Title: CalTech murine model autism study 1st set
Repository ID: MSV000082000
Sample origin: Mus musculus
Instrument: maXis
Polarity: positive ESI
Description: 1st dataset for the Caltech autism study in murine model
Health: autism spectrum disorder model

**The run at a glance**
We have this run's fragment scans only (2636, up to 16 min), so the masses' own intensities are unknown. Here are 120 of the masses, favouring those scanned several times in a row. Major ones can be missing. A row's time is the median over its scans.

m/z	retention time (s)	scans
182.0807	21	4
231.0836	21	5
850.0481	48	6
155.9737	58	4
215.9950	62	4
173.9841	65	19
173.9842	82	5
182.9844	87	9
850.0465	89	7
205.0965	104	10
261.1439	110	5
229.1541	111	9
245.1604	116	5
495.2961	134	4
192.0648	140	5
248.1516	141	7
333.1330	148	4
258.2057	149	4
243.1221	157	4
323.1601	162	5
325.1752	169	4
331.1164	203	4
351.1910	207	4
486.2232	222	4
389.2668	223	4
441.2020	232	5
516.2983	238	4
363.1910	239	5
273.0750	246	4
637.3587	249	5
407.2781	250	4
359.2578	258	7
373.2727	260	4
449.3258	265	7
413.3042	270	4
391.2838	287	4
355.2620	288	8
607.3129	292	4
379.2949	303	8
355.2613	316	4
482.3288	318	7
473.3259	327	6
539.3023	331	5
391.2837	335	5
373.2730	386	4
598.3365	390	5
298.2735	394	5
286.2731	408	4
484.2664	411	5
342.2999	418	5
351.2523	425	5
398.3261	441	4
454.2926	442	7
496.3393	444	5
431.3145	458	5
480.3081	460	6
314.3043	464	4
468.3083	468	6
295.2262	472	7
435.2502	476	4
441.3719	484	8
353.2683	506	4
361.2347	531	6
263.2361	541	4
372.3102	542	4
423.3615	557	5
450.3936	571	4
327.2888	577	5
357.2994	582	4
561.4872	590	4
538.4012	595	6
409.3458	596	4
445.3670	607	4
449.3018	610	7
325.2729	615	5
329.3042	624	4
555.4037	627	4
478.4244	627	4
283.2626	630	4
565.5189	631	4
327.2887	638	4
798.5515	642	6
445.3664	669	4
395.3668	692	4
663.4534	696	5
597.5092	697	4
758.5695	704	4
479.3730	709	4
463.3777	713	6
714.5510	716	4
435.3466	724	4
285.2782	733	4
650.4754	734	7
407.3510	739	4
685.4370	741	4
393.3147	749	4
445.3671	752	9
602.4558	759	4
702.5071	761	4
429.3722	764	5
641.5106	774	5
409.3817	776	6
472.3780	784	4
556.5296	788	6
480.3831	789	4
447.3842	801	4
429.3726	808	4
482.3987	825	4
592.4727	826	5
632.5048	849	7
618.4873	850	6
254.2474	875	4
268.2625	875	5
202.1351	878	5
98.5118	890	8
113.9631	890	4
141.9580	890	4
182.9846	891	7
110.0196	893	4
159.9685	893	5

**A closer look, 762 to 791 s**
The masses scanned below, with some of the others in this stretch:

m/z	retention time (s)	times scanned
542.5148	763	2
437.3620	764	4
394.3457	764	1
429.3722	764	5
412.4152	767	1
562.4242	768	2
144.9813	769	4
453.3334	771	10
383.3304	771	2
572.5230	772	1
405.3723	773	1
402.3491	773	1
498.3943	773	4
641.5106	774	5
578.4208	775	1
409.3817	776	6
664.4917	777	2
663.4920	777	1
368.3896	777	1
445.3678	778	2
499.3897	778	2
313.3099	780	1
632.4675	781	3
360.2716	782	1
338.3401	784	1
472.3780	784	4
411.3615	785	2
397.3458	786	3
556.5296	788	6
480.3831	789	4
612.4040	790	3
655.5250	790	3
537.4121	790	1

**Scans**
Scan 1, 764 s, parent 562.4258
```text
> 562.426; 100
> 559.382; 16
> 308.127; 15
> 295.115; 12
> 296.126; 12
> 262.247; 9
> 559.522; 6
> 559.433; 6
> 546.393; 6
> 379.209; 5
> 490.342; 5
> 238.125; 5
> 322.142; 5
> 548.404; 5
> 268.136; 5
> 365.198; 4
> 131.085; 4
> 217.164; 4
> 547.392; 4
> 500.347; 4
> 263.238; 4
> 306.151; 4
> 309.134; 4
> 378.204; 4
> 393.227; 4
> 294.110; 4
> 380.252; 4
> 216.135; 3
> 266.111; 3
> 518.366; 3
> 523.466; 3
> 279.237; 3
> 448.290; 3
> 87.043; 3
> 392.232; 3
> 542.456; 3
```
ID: By mass alone: 131.085 C10H11+, 87.043 C4H7O2+. Formula: undetermined. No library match.

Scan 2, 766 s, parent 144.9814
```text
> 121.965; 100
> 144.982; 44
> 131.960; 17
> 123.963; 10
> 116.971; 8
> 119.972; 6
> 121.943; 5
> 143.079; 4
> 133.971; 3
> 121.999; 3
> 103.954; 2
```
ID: Likely inorganic or metal-containing ion.

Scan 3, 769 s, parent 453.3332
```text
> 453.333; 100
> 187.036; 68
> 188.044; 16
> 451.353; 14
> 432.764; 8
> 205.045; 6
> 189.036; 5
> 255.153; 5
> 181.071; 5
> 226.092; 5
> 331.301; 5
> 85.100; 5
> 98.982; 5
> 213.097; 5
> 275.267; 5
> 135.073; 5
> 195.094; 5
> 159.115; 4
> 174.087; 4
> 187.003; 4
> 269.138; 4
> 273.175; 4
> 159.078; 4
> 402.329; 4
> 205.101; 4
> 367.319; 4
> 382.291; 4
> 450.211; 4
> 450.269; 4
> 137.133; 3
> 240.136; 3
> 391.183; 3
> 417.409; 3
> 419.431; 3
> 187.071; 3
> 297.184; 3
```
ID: Tentative composition C28H46NaO3+. Another ion of the same compound would help confirm this.
Peaks: m/z 85.100 C6H13+; m/z 137.133 C10H17+; m/z 159.078 C9H12NaO+; m/z 187.036 C9H8NaO3+; m/z 188.044 C9H9NaO3+•; m/z 367.319 C23H43O3+; m/z 453.333 C28H46NaO3+ precursor

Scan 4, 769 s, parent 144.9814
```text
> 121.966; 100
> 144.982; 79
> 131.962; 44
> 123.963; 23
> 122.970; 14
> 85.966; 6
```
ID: Likely inorganic or metal-containing ion.

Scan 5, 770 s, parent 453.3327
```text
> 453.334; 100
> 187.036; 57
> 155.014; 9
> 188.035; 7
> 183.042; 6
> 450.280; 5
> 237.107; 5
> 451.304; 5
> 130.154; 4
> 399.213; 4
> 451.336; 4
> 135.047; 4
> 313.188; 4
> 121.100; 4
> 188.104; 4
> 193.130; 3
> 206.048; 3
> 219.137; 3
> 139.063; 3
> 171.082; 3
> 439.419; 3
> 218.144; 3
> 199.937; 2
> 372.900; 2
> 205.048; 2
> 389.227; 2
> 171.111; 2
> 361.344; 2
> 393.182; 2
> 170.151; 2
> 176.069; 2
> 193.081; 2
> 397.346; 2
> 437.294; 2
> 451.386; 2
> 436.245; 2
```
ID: Tentative composition C28H46NaO3+. Another ion of the same compound would help confirm this.
Peaks: m/z 121.100 C9H13+; m/z 187.036 C9H8NaO3+; m/z 219.137 C14H19O2+; m/z 453.334 C28H46NaO3+ precursor

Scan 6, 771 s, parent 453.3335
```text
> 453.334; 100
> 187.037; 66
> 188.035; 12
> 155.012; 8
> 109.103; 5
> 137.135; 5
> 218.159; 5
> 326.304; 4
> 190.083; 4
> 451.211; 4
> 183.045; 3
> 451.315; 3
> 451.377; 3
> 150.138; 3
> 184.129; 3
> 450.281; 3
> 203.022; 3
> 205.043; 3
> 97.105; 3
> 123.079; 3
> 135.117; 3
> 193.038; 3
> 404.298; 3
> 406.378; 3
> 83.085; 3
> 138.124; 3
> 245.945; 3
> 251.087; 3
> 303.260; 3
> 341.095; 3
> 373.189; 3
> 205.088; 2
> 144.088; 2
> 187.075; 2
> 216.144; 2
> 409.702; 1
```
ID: Tentative composition C28H46NaO3+. Another ion of the same compound would help confirm this.
Peaks: m/z 83.085 C6H11+; m/z 123.079 C8H11O+; m/z 135.117 C10H15+; m/z 187.037 C9H8NaO3+; m/z 453.334 C28H46NaO3+ precursor

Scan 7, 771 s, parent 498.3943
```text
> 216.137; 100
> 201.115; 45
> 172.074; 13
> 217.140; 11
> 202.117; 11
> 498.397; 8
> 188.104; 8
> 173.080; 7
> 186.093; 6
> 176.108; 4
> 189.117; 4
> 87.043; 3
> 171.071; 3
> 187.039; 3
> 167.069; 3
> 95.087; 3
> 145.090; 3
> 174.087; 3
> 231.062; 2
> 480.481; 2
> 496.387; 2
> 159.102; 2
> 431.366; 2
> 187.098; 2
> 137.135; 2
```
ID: Tentative composition C32H52NO3+. A better scan would help confirm this.
Peaks: m/z 172.074 C11H10NO+; m/z 201.115 C13H15NO+•; m/z 216.137 C14H18NO+; m/z 498.397 C32H52NO3+ precursor

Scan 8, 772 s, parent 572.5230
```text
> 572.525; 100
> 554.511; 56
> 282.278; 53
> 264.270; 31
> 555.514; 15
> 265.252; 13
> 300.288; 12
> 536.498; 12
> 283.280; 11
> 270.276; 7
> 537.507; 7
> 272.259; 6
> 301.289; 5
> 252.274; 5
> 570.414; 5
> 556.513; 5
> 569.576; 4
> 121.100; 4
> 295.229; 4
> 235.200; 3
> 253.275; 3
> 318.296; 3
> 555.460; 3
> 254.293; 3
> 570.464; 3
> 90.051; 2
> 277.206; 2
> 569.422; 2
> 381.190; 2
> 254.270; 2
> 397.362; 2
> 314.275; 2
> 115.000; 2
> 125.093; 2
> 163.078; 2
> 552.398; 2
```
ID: Likely formula C34H69NO5 ([M+H]+, ion C34H70NO5+).
Peaks: m/z 121.100 C9H13+; m/z 265.252 C18H33O+; m/z 272.259 C16H34NO2+; m/z 282.278 C18H36NO+; m/z 300.288 C18H38NO2+; m/z 554.511 C34H68NO4+; m/z 572.525 C34H70NO5+ precursor

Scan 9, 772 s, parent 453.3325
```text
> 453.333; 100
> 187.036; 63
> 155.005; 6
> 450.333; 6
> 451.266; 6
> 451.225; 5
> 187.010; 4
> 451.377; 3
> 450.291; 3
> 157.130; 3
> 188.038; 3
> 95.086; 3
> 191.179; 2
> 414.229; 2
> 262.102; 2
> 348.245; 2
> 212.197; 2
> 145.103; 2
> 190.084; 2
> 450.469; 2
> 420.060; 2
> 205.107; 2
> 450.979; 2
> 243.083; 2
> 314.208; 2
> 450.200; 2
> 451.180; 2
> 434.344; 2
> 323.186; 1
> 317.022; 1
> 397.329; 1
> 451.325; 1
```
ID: Tentative composition C28H46NaO3+. Another ion of the same compound would help confirm this.
Peaks: m/z 95.086 C7H11+; m/z 187.036 C9H8NaO3+; m/z 453.333 C28H46NaO3+ precursor

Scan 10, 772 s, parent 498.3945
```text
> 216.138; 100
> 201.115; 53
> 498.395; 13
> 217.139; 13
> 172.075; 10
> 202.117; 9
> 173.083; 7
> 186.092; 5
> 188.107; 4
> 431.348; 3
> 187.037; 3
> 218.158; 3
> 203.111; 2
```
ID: Tentative composition C32H52NO3+. A better scan would help confirm this.
Peaks: m/z 172.075 C11H10NO+; m/z 201.115 C13H15NO+•; m/z 216.138 C14H18NO+; m/z 498.395 C32H52NO3+ precursor

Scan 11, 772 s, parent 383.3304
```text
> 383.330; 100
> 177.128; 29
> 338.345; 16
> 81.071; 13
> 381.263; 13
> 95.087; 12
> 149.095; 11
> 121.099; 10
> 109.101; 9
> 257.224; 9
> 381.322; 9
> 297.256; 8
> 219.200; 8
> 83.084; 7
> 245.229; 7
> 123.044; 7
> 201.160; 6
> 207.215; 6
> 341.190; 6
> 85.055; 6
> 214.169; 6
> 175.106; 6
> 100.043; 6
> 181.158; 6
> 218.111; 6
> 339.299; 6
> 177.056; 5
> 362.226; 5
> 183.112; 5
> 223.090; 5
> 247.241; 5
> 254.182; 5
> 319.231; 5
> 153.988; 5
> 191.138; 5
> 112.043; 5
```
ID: Tentative composition C27H43O+.

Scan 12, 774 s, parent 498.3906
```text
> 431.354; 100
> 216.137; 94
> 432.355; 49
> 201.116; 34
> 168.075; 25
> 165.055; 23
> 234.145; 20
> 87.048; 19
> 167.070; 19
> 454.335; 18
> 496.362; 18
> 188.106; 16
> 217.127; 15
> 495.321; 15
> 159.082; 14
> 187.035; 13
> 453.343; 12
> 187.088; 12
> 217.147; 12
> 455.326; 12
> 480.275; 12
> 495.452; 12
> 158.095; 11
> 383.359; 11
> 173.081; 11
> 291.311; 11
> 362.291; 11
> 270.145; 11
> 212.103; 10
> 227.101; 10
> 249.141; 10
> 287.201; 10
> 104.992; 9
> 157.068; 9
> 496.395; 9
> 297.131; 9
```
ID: Tentative composition C32H52NO3+. A better scan would help confirm this.

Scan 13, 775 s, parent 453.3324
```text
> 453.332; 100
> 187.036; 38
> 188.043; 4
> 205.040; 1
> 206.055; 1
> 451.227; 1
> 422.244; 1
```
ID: Tentative composition C28H46NaO3+. Another ion of the same compound would help confirm this.
Peaks: m/z 187.036 C9H8NaO3+; m/z 188.043 C9H9NaO3+•; m/z 453.332 C28H46NaO3+ precursor

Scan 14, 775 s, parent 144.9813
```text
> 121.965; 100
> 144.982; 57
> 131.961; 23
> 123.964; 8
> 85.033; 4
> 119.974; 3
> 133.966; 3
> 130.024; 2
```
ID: Likely inorganic or metal-containing ion.

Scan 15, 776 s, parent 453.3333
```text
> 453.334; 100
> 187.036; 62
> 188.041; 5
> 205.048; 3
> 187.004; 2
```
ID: Tentative composition C28H46NaO3+.
Peaks: m/z 187.036 C9H8NaO3+; m/z 453.334 C28H46NaO3+ precursor
Structure candidates for C28H46O3 [M+Na]+, most likely first: Cc1c(O)cc2c(c1C=O)OC(C)(CCCC(C)CCCC(C)CCCC(C)C)CC2, p=0.11; Cc1cc(O)c(C=O)c2c1OC(C)(CCCC(C)CCCC(C)CCCC(C)C)CC2, p=0.10; CC(=O)c1c(O)ccc2c1OC(C)(CCCC(C)CCCC(C)CCCC(C)C)CC2, p=0.06; CC(=O)c1cc2c(cc1O)OC(C)(CCCC(C)CCCC(C)CCCC(C)C)CC2, p=0.04; none of these, p=0.69

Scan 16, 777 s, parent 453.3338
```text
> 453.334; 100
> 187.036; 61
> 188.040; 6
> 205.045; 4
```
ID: Tentative composition C28H46NaO3+.
Peaks: m/z 187.036 C9H8NaO3+; m/z 453.334 C28H46NaO3+ precursor
Structure candidates for C28H46O3 [M+Na]+, most likely first: Cc1c(O)cc2c(c1C=O)OC(C)(CCCC(C)CCCC(C)CCCC(C)C)CC2, p=0.11; Cc1cc(O)c(C=O)c2c1OC(C)(CCCC(C)CCCC(C)CCCC(C)C)CC2, p=0.10; CC(=O)c1c(O)ccc2c1OC(C)(CCCC(C)CCCC(C)CCCC(C)C)CC2, p=0.06; CC(=O)c1cc2c(cc1O)OC(C)(CCCC(C)CCCC(C)CCCC(C)C)CC2, p=0.04; none of these, p=0.69

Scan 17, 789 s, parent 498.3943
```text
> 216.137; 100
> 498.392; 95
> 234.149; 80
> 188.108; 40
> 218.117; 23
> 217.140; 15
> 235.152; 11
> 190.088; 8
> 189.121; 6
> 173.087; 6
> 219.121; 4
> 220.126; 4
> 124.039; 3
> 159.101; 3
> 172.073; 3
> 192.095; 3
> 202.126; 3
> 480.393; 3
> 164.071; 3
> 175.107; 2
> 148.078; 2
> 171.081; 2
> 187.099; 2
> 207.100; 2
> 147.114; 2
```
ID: Tentative composition C32H52NO3+.
Peaks: m/z 216.137 C14H18NO+; m/z 218.117 C13H16NO2+; m/z 234.149 C14H20NO2+; m/z 498.392 C32H52NO3+ precursor

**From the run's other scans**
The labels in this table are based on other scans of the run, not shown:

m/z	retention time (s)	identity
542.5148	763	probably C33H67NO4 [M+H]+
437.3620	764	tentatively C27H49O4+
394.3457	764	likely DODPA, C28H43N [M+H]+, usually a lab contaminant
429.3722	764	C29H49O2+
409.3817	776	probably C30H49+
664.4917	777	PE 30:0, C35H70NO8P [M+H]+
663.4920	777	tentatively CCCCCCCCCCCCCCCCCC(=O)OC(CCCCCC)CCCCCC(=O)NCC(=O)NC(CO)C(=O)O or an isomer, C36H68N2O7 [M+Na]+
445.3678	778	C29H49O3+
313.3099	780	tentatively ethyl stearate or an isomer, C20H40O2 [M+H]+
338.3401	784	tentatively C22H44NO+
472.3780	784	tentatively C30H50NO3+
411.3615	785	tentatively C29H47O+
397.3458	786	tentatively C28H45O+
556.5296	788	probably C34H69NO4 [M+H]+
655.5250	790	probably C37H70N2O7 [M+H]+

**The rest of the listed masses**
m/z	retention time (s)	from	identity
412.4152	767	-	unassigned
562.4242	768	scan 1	unassigned
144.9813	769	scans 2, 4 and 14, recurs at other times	probably an inorganic or metal-containing ion (perhaps background, or a peak's tail)
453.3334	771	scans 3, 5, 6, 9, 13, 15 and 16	tentatively C28H46NaO3+
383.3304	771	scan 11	tentatively C27H43O+
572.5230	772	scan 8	probably C34H69NO5 [M+H]+
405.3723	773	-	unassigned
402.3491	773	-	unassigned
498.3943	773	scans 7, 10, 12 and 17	tentatively C32H52NO3+
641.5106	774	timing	probably [M+H]+ of the molecule that gives 663.4920 (C36H68N2O7)
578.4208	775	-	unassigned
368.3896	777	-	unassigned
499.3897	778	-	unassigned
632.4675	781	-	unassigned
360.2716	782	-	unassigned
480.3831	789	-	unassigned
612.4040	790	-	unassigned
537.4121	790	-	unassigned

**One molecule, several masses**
- At 777 s, 2 masses probably come from one molecule, tentatively CCCCCCCCCCCCCCCCCC(=O)OC(CCCCCC)CCCCCC(=O)NCC(=O)NC(CO)C(=O)O or an isomer (C36H68N2O7): 663.4920 [M+Na]+ and 641.5106 [M+H]+.